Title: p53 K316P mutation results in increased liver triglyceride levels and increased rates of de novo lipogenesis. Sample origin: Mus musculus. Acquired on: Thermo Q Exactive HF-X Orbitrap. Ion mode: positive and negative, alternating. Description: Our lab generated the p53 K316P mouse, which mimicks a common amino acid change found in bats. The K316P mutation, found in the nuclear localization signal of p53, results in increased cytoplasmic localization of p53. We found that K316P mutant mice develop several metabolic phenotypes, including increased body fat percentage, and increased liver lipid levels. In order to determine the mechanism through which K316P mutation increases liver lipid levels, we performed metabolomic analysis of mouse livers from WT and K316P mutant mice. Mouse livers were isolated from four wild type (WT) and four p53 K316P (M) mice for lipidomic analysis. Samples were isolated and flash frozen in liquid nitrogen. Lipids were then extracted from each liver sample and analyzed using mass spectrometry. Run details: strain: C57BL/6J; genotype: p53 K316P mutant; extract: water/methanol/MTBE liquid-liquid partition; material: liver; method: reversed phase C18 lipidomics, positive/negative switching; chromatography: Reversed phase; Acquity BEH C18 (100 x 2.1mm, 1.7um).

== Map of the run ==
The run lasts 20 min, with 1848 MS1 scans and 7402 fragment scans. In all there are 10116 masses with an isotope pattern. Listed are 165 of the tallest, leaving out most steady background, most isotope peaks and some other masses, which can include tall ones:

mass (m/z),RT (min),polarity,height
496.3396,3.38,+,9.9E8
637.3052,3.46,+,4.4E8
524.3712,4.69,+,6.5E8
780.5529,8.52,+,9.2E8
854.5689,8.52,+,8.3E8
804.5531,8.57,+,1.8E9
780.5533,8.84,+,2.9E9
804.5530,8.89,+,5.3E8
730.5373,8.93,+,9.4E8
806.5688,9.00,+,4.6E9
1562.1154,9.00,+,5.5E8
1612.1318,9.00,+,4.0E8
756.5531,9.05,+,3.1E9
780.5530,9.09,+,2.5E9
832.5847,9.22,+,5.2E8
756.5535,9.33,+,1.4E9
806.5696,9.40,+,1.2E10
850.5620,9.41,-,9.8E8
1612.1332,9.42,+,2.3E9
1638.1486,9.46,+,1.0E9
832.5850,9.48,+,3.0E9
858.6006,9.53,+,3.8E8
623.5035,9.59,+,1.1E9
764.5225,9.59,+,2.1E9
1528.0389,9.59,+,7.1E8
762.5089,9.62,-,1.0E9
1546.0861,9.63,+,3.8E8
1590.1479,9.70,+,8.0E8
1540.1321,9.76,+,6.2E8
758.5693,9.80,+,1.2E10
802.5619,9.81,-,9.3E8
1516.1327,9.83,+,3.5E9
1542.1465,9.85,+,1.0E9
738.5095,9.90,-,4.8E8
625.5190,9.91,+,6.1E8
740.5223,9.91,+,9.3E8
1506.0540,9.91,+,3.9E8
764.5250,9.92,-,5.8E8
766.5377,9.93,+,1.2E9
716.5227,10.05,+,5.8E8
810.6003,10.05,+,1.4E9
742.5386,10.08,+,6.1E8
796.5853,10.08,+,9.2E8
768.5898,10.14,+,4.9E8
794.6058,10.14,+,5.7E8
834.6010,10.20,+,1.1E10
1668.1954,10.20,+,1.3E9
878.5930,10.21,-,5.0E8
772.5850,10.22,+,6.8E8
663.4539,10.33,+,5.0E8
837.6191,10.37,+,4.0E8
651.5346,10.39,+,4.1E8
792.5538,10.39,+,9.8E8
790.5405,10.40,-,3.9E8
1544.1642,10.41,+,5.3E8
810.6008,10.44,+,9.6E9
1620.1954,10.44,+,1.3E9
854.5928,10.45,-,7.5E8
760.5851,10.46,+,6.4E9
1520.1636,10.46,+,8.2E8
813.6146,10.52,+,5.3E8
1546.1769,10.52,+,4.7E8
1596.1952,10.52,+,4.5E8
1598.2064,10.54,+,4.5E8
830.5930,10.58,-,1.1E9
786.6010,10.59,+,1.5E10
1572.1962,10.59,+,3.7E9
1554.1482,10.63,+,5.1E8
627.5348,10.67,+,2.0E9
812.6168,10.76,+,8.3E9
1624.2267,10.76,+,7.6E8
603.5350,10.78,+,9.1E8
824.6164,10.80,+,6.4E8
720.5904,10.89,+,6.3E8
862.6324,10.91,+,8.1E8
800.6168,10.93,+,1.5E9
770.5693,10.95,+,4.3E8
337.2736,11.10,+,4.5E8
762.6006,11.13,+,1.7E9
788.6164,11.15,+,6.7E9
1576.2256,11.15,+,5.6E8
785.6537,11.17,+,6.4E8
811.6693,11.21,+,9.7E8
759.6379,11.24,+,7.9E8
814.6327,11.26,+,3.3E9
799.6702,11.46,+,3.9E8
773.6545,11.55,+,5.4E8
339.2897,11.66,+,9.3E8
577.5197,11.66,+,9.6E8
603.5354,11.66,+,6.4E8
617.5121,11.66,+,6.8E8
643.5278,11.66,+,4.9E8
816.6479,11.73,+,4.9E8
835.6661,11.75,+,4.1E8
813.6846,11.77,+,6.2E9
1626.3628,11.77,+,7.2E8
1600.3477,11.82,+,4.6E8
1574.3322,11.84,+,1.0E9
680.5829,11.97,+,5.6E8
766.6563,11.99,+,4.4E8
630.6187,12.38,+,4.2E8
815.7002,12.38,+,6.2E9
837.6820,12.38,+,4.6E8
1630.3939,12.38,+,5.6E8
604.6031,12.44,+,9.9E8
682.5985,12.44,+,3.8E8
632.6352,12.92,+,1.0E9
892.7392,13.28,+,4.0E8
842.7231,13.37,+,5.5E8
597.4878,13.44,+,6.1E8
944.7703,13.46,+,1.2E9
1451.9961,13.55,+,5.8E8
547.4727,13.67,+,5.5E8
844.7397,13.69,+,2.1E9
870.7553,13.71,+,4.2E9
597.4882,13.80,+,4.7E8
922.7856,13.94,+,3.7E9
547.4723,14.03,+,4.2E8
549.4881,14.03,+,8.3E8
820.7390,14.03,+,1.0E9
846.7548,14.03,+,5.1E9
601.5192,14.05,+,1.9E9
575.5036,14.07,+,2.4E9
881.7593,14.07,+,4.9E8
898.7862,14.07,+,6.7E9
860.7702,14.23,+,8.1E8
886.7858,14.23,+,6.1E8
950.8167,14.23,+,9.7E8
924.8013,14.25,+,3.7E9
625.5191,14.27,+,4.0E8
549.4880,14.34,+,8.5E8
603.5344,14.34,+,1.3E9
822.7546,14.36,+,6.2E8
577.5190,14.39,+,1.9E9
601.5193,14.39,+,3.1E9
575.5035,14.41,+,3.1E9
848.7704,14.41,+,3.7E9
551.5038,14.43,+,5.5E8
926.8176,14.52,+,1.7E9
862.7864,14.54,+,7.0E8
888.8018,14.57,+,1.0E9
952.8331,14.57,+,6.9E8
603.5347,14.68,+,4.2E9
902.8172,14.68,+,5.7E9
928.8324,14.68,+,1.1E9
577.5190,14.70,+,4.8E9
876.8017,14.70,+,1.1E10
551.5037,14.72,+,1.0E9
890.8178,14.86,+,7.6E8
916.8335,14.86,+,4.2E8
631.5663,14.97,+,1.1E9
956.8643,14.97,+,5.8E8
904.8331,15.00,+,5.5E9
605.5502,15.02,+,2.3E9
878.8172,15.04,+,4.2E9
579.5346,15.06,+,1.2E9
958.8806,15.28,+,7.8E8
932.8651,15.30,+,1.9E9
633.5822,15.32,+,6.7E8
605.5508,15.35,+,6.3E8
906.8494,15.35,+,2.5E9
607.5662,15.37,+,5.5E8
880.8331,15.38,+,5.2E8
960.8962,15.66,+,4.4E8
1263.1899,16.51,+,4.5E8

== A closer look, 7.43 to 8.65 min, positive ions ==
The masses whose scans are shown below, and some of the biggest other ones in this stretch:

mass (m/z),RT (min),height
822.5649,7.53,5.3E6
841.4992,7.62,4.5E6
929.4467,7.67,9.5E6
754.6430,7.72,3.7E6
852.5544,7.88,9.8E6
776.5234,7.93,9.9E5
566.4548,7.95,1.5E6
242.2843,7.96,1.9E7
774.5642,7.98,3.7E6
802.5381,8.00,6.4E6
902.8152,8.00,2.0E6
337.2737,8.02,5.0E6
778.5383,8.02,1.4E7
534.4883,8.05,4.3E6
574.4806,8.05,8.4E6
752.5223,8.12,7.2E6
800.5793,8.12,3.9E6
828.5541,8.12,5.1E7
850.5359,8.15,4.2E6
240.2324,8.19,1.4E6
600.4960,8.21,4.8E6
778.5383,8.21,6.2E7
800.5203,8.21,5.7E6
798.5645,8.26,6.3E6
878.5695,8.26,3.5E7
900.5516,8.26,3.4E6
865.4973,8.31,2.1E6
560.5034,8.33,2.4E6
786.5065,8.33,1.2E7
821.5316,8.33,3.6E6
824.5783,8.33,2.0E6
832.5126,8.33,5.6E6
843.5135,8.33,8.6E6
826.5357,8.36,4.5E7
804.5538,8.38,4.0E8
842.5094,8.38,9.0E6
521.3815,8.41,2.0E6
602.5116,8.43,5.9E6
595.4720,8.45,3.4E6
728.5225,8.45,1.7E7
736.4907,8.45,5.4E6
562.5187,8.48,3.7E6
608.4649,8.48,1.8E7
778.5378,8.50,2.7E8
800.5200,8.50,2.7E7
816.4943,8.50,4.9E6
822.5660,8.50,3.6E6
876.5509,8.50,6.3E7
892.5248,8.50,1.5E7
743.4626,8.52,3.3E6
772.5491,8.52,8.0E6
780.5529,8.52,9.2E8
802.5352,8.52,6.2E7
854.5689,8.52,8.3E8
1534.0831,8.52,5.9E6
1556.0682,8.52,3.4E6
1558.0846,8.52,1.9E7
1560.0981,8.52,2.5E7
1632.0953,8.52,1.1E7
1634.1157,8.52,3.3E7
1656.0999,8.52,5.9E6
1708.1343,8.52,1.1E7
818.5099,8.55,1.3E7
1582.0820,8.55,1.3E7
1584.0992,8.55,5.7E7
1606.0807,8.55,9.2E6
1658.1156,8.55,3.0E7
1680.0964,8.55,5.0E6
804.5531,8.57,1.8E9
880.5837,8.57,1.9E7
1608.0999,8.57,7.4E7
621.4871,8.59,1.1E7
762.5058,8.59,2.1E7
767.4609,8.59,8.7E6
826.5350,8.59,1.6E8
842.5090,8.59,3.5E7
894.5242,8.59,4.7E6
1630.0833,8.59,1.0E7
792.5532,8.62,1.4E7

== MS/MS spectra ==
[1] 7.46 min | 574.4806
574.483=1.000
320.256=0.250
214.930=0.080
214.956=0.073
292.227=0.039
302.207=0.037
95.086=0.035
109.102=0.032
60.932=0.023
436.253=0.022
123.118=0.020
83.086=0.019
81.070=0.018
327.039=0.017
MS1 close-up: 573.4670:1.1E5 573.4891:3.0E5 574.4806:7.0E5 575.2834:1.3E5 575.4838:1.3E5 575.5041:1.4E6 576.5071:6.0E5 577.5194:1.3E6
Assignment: Low-mass fragments fit 123.118 C9H15+, 109.102 C8H13+, 95.086 C7H11+, 83.086 C6H11+, 81.070 C6H9+.

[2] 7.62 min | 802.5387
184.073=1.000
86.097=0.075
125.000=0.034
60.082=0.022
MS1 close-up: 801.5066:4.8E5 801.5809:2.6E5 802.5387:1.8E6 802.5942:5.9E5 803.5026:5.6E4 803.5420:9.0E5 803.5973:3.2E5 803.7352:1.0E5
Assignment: PC 38:8, C46H76NO8P, [M+H]+; phosphatidylcholine by its class-specific fragments.
Fragment ions:
- 86.097: C5H12N+
- 184.073: C5H15NO4P+

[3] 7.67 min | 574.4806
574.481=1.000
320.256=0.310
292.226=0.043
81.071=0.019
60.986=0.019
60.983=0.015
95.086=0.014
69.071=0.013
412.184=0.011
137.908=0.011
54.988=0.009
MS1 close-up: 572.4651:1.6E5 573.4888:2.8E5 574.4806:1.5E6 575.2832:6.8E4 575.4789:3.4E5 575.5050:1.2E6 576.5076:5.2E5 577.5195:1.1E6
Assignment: Low-mass fragments fit 81.071 C6H9+. Tentative formulas, best first: C34H65NNaO4+ 0.09.

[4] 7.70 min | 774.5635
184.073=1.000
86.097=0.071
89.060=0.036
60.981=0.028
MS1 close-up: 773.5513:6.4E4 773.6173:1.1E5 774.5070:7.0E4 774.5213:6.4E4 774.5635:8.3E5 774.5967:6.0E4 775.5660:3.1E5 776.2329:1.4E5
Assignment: Likely the lipid PC 34:2;O (C42H80NO9P, [M+H]+). Estimated probability 0.85.
Fragment ions:
- 86.097: C5H12N+
- 184.073: C5H15NO4P+

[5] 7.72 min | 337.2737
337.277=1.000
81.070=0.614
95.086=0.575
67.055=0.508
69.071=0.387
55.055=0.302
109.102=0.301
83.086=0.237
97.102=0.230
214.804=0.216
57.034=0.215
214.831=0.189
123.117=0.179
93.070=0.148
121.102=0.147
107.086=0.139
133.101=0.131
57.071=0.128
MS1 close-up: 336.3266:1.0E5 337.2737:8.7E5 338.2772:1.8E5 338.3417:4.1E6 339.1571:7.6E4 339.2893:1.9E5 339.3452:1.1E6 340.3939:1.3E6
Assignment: The ion is C21H37O3+. Estimated probability 1.00.
Fragment ions:
- 55.055: C4H7+
- 57.034: C3H5O+
- 57.071: C4H9+
- 67.055: C5H7+
- 69.071: C5H9+
- 81.070: C6H9+
- 83.086: C6H11+
- 93.070: C7H9+
- 95.086: C7H11+
- 97.102: C7H13+
- 107.086: C8H11+
- 109.102: C8H13+
- 121.102: C9H13+
- 123.117: C9H15+
- 133.101: C10H13+
- 337.277: C21H37O3+ precursor

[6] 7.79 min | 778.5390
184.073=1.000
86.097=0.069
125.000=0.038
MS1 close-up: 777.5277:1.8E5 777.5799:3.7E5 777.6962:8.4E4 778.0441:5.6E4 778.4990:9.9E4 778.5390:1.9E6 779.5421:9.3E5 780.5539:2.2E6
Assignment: Fragments are those of a phosphatidylcholine. Mass fits PC 36:6, C44H76NO8P, as [M+H]+.
Fragment ions:
- 86.097: C5H12N+
- 184.073: C5H15NO4P+

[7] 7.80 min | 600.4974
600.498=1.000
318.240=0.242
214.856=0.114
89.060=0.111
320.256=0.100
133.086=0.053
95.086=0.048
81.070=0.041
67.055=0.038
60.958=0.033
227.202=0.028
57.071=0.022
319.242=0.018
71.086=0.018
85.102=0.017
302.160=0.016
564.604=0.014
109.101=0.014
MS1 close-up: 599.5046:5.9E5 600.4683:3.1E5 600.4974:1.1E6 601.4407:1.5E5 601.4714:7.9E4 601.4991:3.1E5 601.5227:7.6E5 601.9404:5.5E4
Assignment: Low-mass fragments fit 133.086 C6H13O3+, 109.101 C8H13+, 95.086 C7H11+, 89.060 C4H9O2+, 85.102 C6H13+, 81.070 C6H9+, 71.086 C5H11+, 67.055 C5H7+, 57.071 C4H9+. Commonly read as 133.086 (polyethylene glycol unit), 89.060 (polyethylene glycol unit), though other structures fit.

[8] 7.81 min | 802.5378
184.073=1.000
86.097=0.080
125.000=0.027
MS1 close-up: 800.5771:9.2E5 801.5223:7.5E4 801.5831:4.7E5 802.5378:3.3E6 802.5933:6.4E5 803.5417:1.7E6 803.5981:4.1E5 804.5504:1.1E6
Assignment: The ion is C44H78NNaO8P+. Estimated probability 0.93. Class: Glycerophospholipids. This ion alone may not settle the call.
Fragment ions:
- 86.097: C5H12N+

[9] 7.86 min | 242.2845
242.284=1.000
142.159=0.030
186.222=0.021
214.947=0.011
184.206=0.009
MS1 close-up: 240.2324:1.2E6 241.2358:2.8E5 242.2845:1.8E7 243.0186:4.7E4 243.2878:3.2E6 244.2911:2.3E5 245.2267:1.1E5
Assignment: Tetrabutylammonium, CCCC[N+](CCCC)(CCCC)CCCC or a close isomer (C16H36N, [M]+). Estimated probability 0.93. Class: Organonitrogen compounds.
Fragment ions:
- 142.159: C9H20N+
- 184.206: C12H26N+ loss of C4H10
- 186.222: C12H28N+ loss of C4H8
- 242.284: C16H36N+ precursor
Possible structures for C16H36N [M]+ (probability):
- 0.45 Tetrabutylammonium, CCCC[N+](CCCC)(CCCC)CCCC
- 0.55 something else

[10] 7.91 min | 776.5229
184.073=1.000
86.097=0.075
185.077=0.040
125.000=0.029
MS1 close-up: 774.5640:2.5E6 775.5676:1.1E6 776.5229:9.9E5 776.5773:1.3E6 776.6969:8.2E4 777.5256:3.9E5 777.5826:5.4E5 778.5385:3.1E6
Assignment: C44H75NO8P+; most likely C44H74NO8P as [M+H]+. No structure assigned. Estimated probability 0.98.
Fragment ions:
- 86.097: C5H12N+
- 184.073: C5H15NO4P+

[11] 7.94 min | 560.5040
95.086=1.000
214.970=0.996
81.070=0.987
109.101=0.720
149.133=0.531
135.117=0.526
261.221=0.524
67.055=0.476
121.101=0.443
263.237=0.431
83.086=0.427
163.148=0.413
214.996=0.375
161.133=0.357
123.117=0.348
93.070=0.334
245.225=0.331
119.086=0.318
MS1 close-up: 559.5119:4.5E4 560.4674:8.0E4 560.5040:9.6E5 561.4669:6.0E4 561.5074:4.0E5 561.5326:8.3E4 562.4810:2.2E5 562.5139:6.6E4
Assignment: The ion is C36H66NO3+. Estimated probability 0.94.
Fragment ions:
- 67.055: C5H7+
- 81.070: C6H9+
- 83.086: C6H11+
- 93.070: C7H9+
- 95.086: C7H11+
- 109.101: C8H13+
- 119.086: C9H11+
- 121.101: C9H13+
- 123.117: C9H15+
- 135.117: C10H15+
- 149.133: C11H17+
- 161.133: C12H17+
- 163.148: C12H19+
Possible structures for C36H62O3 [M+NH4]+ (probability):
- 0.19 CCC=CCC=CCC=CCCCCCCCC(=O)OC(=O)CCCCCCCC=CCCCCCCCC
- 0.81 something else

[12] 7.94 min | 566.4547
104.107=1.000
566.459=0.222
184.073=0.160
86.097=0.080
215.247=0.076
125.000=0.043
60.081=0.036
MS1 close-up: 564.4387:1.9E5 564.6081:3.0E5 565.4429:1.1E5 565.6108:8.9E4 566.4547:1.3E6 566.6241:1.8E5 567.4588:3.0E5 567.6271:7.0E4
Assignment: The ion is C30H65NO6P+. Estimated probability 1.00.
Fragment ions:
- 86.097: C5H12N+
- 104.107: C5H14NO+
- 125.000: C2H6O4P+
- 184.073: C5H15NO4P+
- 566.459: C30H65NO6P+ precursor

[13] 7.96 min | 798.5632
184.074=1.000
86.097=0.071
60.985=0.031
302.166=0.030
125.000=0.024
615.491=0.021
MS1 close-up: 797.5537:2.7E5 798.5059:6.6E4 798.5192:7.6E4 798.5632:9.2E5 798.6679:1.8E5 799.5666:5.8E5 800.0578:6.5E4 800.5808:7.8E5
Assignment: [M+H]+ of PC 36:4;O, C44H80NO9P. Estimated probability 0.97.
Fragment ions:
- 86.097: C5H12N+
- 184.074: C5H15NO4P+

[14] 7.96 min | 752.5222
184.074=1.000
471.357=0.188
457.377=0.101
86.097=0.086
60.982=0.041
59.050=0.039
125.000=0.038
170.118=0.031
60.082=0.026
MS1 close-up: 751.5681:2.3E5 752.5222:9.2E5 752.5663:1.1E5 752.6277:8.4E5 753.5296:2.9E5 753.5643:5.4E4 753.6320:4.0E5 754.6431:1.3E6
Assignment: [M+H]+ of PC 34:5, C42H74NO8P. Estimated probability 0.96.
Fragment ions:
- 86.097: C5H12N+
- 184.074: C5H15NO4P+

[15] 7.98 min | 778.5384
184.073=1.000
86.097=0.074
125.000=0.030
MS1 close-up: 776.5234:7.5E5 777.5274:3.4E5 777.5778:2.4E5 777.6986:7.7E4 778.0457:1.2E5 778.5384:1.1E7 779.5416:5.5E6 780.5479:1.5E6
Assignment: C44H77NO8P+; most likely C44H76NO8P as [M+H]+. No structure assigned. Estimated probability 0.97. Class: Glycerophospholipids.
Fragment ions:
- 86.097: C5H12N+
- 184.073: C5H15NO4P+

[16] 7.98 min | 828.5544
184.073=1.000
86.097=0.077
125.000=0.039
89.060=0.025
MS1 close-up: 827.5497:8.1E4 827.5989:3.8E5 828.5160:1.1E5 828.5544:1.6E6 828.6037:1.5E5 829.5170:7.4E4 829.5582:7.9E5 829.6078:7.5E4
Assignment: Fragments are those of a phosphatidylcholine. Mass fits PC 40:9, C48H78NO8P, as [M+H]+.
Fragment ions:
- 86.097: C5H12N+
- 184.073: C5H15NO4P+

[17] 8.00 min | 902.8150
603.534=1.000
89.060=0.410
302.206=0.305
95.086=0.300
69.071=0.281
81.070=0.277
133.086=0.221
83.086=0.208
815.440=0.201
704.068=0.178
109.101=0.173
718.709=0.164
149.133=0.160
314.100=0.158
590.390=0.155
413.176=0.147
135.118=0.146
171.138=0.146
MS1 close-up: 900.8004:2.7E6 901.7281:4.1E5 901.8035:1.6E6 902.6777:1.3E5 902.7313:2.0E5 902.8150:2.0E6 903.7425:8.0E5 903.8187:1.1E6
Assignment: triacylglycerol; TG 54:3; C57H104O6; [M+NH4]+.
Fragment ions:
- 69.071: C5H9+
- 81.070: C6H9+
- 83.086: C6H11+
- 95.086: C7H11+
- 109.101: C8H13+
- 135.118: C10H15+
- 149.133: C11H17+
- 718.709: C47H92NO3+

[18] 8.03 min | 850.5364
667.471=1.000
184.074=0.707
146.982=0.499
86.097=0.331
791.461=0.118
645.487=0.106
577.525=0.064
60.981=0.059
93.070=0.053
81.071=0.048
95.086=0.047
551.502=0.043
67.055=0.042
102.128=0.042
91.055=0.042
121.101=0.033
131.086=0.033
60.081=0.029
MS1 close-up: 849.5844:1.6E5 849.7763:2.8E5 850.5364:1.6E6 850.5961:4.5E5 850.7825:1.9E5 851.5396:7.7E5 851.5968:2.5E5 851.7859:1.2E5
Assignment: Elutes with scan 16, and the two masses fit one molecule, C48H78NO8P, as [M+H]+ there and [M+Na]+ here. That would make the ion C48H78NNaO8P+.
Fragment ions:
- 67.055: C5H7+
- 81.071: C6H9+
- 86.097: C5H12N+
- 91.055: C7H7+
- 93.070: C7H9+
- 95.086: C7H11+
- 102.128: C6H16N+
- 146.982: C2H5NaO4P+
- 551.502: C33H68NaO4+

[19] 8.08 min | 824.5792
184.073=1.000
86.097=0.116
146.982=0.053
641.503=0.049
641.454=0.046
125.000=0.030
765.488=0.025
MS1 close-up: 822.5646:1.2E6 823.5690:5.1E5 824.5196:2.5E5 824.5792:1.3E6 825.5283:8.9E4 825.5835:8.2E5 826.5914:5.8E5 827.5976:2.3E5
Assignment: [M+H]+ of PC 38:5;O, C46H82NO9P. Estimated probability 0.93.
Fragment ions:
- 86.097: C5H12N+
- 184.073: C5H15NO4P+
- 641.454: C36H66O7P+

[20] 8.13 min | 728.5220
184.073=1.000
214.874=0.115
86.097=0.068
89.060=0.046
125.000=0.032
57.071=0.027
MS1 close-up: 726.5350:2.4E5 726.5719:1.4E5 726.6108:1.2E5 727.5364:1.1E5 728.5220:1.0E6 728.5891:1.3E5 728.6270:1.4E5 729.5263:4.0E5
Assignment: [M+H]+ of PC 32:3, C40H74NO8P (rule-based lipid annotation).
Fragment ions:
- 86.097: C5H12N+
- 184.073: C5H15NO4P+

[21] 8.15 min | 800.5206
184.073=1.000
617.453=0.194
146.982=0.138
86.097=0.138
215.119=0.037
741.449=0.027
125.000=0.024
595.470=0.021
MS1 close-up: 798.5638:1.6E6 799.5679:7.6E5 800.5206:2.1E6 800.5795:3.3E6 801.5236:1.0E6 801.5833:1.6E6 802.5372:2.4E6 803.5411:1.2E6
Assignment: The ion is C44H76NNaO8P+. Estimated probability 0.98.
Fragment ions:
- 86.097: C5H12N+
- 146.982: C2H5NaO4P+

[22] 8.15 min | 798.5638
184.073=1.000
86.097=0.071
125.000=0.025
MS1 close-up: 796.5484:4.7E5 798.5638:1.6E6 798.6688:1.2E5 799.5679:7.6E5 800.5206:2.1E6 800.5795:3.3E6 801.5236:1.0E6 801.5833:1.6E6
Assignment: [M+H]+ of PC 36:4;O, C44H80NO9P. Estimated probability 0.98.
Fragment ions:
- 86.097: C5H12N+
- 184.073: C5H15NO4P+

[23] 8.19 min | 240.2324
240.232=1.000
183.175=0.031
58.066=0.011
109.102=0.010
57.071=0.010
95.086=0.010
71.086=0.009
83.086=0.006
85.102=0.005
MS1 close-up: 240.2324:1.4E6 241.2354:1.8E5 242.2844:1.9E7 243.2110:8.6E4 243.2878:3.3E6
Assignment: The ion is C15H30NO+. Estimated probability 1.00.
Fragment ions:
- 57.071: C4H9+
- 58.066: C3H8N+
- 71.086: C5H11+
- 83.086: C6H11+
- 85.102: C6H13+
- 95.086: C7H11+
- 109.102: C8H13+
- 183.175: C12H23O+ loss of C3H7N
- 240.232: C15H30NO+ precursor

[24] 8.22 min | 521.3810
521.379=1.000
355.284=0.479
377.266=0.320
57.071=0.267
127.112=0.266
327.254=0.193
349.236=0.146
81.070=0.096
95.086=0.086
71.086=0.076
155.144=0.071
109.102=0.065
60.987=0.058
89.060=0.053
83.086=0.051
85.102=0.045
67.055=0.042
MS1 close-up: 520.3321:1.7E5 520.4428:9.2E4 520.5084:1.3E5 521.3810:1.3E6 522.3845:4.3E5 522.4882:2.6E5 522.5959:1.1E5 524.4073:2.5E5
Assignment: Low-mass fragments fit 155.144 C10H19O+, 109.102 C8H13+, 95.086 C7H11+, 89.060 C4H9O2+, 85.102 C6H13+, 83.086 C6H11+, 81.070 C6H9+, 71.086 C5H11+, 67.055 C5H7+, 57.071 C4H9+. Tentative formulas, best first: C26H53N2O8+ 0.24.

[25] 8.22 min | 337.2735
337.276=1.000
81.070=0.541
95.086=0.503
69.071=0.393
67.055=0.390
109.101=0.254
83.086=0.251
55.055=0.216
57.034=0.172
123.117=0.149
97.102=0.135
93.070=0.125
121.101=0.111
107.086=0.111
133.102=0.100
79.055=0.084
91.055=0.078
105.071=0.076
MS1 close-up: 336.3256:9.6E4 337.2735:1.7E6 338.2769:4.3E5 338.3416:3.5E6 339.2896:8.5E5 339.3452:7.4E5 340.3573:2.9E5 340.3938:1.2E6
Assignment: The ion is C21H37O3+. Estimated probability 1.00.
Fragment ions:
- 55.055: C4H7+
- 57.034: C3H5O+
- 67.055: C5H7+
- 69.071: C5H9+
- 79.055: C6H7+
- 81.070: C6H9+
- 83.086: C6H11+
- 91.055: C7H7+
- 93.070: C7H9+
- 95.086: C7H11+
- 97.102: C7H13+
- 105.071: C8H9+
- 107.086: C8H11+
- 109.101: C8H13+
- 121.101: C9H13+
- 123.117: C9H15+
- 133.102: C10H13+
- 337.276: C21H37O3+ precursor

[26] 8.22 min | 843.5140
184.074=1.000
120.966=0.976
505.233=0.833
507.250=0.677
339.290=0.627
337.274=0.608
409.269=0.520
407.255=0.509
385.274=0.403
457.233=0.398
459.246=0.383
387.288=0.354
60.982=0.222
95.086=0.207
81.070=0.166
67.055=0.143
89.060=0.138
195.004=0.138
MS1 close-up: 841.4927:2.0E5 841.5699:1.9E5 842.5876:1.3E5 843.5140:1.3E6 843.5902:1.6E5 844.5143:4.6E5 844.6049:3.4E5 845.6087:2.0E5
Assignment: Low-mass fragments fit 95.086 C7H11+, 89.060 C4H9O2+, 81.070 C6H9+, 67.055 C5H7+.

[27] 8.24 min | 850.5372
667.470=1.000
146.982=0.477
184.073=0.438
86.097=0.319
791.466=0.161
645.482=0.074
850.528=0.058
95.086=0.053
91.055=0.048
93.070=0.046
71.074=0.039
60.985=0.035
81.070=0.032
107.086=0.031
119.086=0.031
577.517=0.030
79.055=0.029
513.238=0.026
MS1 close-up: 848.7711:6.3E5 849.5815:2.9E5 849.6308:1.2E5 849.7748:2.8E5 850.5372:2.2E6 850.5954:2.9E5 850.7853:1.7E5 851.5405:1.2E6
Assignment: This mass peaks at the same time as that of scan 16, and the two masses fit one molecule, C48H78NO8P, as [M+H]+ there and [M+Na]+ here. The ion is then C48H78NNaO8P+.
Fragment ions:
- 86.097: C5H12N+
- 91.055: C7H7+
- 93.070: C7H9+
- 95.086: C7H11+
- 146.982: C2H5NaO4P+
- 791.466: C45H69NaO8P+ loss of C3H9N

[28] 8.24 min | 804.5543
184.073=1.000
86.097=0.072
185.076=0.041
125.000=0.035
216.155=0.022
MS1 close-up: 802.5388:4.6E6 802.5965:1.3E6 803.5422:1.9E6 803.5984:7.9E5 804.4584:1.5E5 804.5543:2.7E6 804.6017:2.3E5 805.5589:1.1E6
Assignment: Level 3: PC 38:7 | C46H78NO8P | [M+H]+. Only the total of carbons and double bonds is known.
Fragment ions:
- 86.097: C5H12N+
- 184.073: C5H15NO4P+

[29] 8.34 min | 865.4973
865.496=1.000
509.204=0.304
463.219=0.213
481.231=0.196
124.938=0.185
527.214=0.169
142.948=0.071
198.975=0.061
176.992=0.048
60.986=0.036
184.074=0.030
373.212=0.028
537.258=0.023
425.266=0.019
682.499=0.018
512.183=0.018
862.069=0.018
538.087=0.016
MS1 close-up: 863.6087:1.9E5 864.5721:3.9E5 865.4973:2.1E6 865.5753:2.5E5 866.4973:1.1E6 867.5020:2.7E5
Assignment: Unassigned.

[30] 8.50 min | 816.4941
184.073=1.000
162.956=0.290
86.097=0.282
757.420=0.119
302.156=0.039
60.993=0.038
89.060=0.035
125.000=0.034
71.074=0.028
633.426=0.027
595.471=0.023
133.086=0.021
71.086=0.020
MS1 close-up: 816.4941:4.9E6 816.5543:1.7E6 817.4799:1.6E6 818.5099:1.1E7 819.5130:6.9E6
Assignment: Likely the lipid PC 36:6 (C44H76NO8P, [M+K]+). This ion alone may not settle the call. Estimated probability 0.81.
Fragment ions:
- 86.097: C5H12N+
- 162.956: C2H5KO4P+
- 757.420: C41H67KO8P+ loss of C3H9N

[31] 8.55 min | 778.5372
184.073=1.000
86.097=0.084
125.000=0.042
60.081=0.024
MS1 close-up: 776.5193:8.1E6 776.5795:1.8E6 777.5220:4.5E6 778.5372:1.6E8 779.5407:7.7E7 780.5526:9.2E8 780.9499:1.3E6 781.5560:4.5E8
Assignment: Elutes with scan 30, and the two masses fit one molecule, C44H76NO8P, as [M+K]+ there and [M+H]+ here. [M+H]+ of PC 36:6, C44H76NO8P (rule-based lipid annotation).
Fragment ions:
- 86.097: C5H12N+
- 125.000: C2H6O4P+
- 184.073: C5H15NO4P+

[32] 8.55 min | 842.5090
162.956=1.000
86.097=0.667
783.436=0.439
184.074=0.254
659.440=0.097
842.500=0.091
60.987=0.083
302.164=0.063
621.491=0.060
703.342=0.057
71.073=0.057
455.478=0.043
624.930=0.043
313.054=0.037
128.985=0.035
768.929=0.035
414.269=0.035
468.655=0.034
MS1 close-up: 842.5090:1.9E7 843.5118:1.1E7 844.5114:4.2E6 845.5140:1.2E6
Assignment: [M+K]+ of PC 38:7, C46H78NO8P. This ion alone may not settle the call. Estimated probability 0.92.
Fragment ions:
- 86.097: C5H12N+
- 162.956: C2H5KO4P+
- 621.491: C41H65O4+
- 783.436: C43H69KO8P+ loss of C3H9N

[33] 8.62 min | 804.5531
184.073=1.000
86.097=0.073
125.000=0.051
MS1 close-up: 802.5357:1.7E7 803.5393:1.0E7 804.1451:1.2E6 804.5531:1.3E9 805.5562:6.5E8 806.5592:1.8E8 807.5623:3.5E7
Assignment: Elutes with scan 32, and the two masses fit one molecule, C46H78NO8P, as [M+K]+ there and [M+H]+ here. Lipid: PC 38:7 (C46H78NO8P, [M+H]+).
Fragment ions:
- 86.097: C5H12N+
- 125.000: C2H6O4P+
- 184.073: C5H15NO4P+

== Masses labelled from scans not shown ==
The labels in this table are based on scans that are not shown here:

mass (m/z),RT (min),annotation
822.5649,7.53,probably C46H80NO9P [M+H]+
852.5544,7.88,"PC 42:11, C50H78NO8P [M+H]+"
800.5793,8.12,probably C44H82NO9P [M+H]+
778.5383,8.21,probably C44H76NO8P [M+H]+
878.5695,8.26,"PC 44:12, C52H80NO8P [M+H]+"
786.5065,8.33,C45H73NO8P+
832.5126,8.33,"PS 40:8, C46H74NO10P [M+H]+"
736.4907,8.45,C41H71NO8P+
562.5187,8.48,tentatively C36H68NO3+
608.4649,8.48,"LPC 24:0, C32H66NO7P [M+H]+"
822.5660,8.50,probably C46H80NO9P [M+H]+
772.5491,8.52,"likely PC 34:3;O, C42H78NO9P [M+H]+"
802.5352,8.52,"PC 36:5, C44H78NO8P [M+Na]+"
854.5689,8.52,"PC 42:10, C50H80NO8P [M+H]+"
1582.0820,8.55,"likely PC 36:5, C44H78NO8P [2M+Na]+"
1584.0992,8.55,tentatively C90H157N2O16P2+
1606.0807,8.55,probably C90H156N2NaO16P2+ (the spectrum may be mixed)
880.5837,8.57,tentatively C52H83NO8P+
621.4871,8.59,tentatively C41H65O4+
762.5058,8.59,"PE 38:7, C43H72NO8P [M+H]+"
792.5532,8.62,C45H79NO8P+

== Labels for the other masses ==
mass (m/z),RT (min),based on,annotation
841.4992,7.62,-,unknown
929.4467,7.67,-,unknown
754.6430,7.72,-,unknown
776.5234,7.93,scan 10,probably C44H74NO8P [M+H]+
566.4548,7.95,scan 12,C30H65NO6P+
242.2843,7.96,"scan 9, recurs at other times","Tetrabutylammonium or an isomer, C16H36N [M]+, usually a lab contaminant (perhaps background, or a peak's tail)"
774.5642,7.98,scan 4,"likely PC 34:2;O, C42H80NO9P [M+H]+"
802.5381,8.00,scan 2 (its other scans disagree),"PC 38:8, C46H76NO8P [M+H]+"
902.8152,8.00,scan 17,"TG 54:3, C57H104O6 [M+NH4]+"
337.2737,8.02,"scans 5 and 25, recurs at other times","C21H37O3+ (perhaps background, or a peak's tail)"
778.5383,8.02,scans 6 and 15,"PC 36:6, C44H76NO8P [M+H]+"
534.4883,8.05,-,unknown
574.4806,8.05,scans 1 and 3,unknown
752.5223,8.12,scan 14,"PC 34:5, C42H74NO8P [M+H]+"
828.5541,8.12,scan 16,"PC 40:9, C48H78NO8P [M+H]+"
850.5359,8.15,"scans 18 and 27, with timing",probably [M+Na]+ of the molecule that gives 828.5541 (PC 40:9)
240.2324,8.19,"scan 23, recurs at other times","C15H30NO+ (perhaps background, or a peak's tail)"
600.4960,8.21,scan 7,unknown
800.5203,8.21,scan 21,C44H76NNaO8P+
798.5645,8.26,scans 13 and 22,"PC 36:4;O, C44H80NO9P [M+H]+"
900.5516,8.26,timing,probably [M+Na]+ of the molecule that gives 878.5695 (PC 44:12)
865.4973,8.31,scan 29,unknown
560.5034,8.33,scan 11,C36H66NO3+
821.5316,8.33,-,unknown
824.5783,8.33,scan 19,"PC 38:5;O, C46H82NO9P [M+H]+"
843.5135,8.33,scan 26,unknown
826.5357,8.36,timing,probably [M+Na]+ of the molecule that gives 804.5538 (PC 38:7)
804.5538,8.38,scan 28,"PC 38:7, C46H78NO8P [M+H]+"
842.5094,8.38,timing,probably [M+K]+ of the molecule that gives 804.5538 (PC 38:7)
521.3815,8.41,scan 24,unknown
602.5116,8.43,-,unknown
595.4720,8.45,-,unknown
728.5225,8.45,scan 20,"PC 32:3, C40H74NO8P [M+H]+"
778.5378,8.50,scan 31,"PC 36:6, C44H76NO8P [M+H]+"
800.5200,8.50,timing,probably [M+Na]+ of the molecule that gives 778.5378 (PC 36:6)
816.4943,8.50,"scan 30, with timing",probably [M+K]+ of the molecule that gives 778.5378 (PC 36:6)
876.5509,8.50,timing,probably [M+Na]+ of the molecule that gives 854.5689 (PC 42:10)
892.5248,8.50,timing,probably [M+K]+ of the molecule that gives 854.5689 (PC 42:10)
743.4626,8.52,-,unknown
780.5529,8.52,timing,probably [M+H]+ of the molecule that gives 802.5352 (PC 36:5)
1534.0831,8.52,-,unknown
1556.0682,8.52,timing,probably [2M+H]+ of the molecule that gives 778.5378 (PC 36:6)
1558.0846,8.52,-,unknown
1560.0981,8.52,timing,probably [2M+H]+ of the molecule that gives 802.5352 (PC 36:5)
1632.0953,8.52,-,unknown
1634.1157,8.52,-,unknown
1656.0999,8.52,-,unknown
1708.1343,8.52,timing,probably [2M+H]+ of the molecule that gives 854.5689 (PC 42:10)
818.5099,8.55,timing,probably [M+K]+ of the molecule that gives 802.5352 (PC 36:5)
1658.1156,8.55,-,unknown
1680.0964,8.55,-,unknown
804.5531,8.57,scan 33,"PC 38:7, C46H78NO8P [M+H]+"
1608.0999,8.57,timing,probably [2M+H]+ of the molecule that gives 804.5531 (PC 38:7)
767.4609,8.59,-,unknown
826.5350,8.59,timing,probably [M+Na]+ of the molecule that gives 804.5531 (PC 38:7)
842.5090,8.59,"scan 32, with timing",probably [M+K]+ of the molecule that gives 804.5531 (PC 38:7)
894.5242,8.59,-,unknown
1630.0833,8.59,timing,probably [2M+Na]+ of the molecule that gives 804.5531 (PC 38:7)

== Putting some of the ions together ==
- At 8.12 min, 2 masses probably come from one molecule, PC 40:9 (C48H78NO8P): 828.5541 [M+H]+ and 850.5359 [M+Na]+.
- At 8.26 min, 2 masses probably come from one molecule, PC 44:12 (C52H80NO8P): 878.5695 [M+H]+ and 900.5516 [M+Na]+.
- At 8.38 min, 3 masses probably come from one molecule, PC 38:7 (C46H78NO8P): 804.5538 [M+H]+, 826.5357 [M+Na]+ and 842.5094 [M+K]+.
- At 8.50 min, 4 masses probably come from one molecule, PC 36:6 (C44H76NO8P): 778.5378 [M+H]+, 800.5200 [M+Na]+, 816.4943 [M+K]+ and 1556.0682 [2M+H]+.
- At 8.52 min, 4 masses probably come from one molecule, PC 42:10 (C50H80NO8P): 854.5689 [M+H]+, 876.5509 [M+Na]+, 892.5248 [M+K]+ and 1708.1343 [2M+H]+.
- At 8.52 min, 4 masses probably come from one molecule, PC 36:5 (C44H78NO8P): 802.5352 [M+Na]+, 780.5529 [M+H]+, 818.5099 [M+K]+ and 1560.0981 [2M+H]+.
- At 8.57 min, 5 masses probably come from one molecule, PC 38:7 (C46H78NO8P): 804.5531 [M+H]+, 826.5350 [M+Na]+, 842.5090 [M+K]+, 1608.0999 [2M+H]+ and 1630.0833 [2M+Na]+.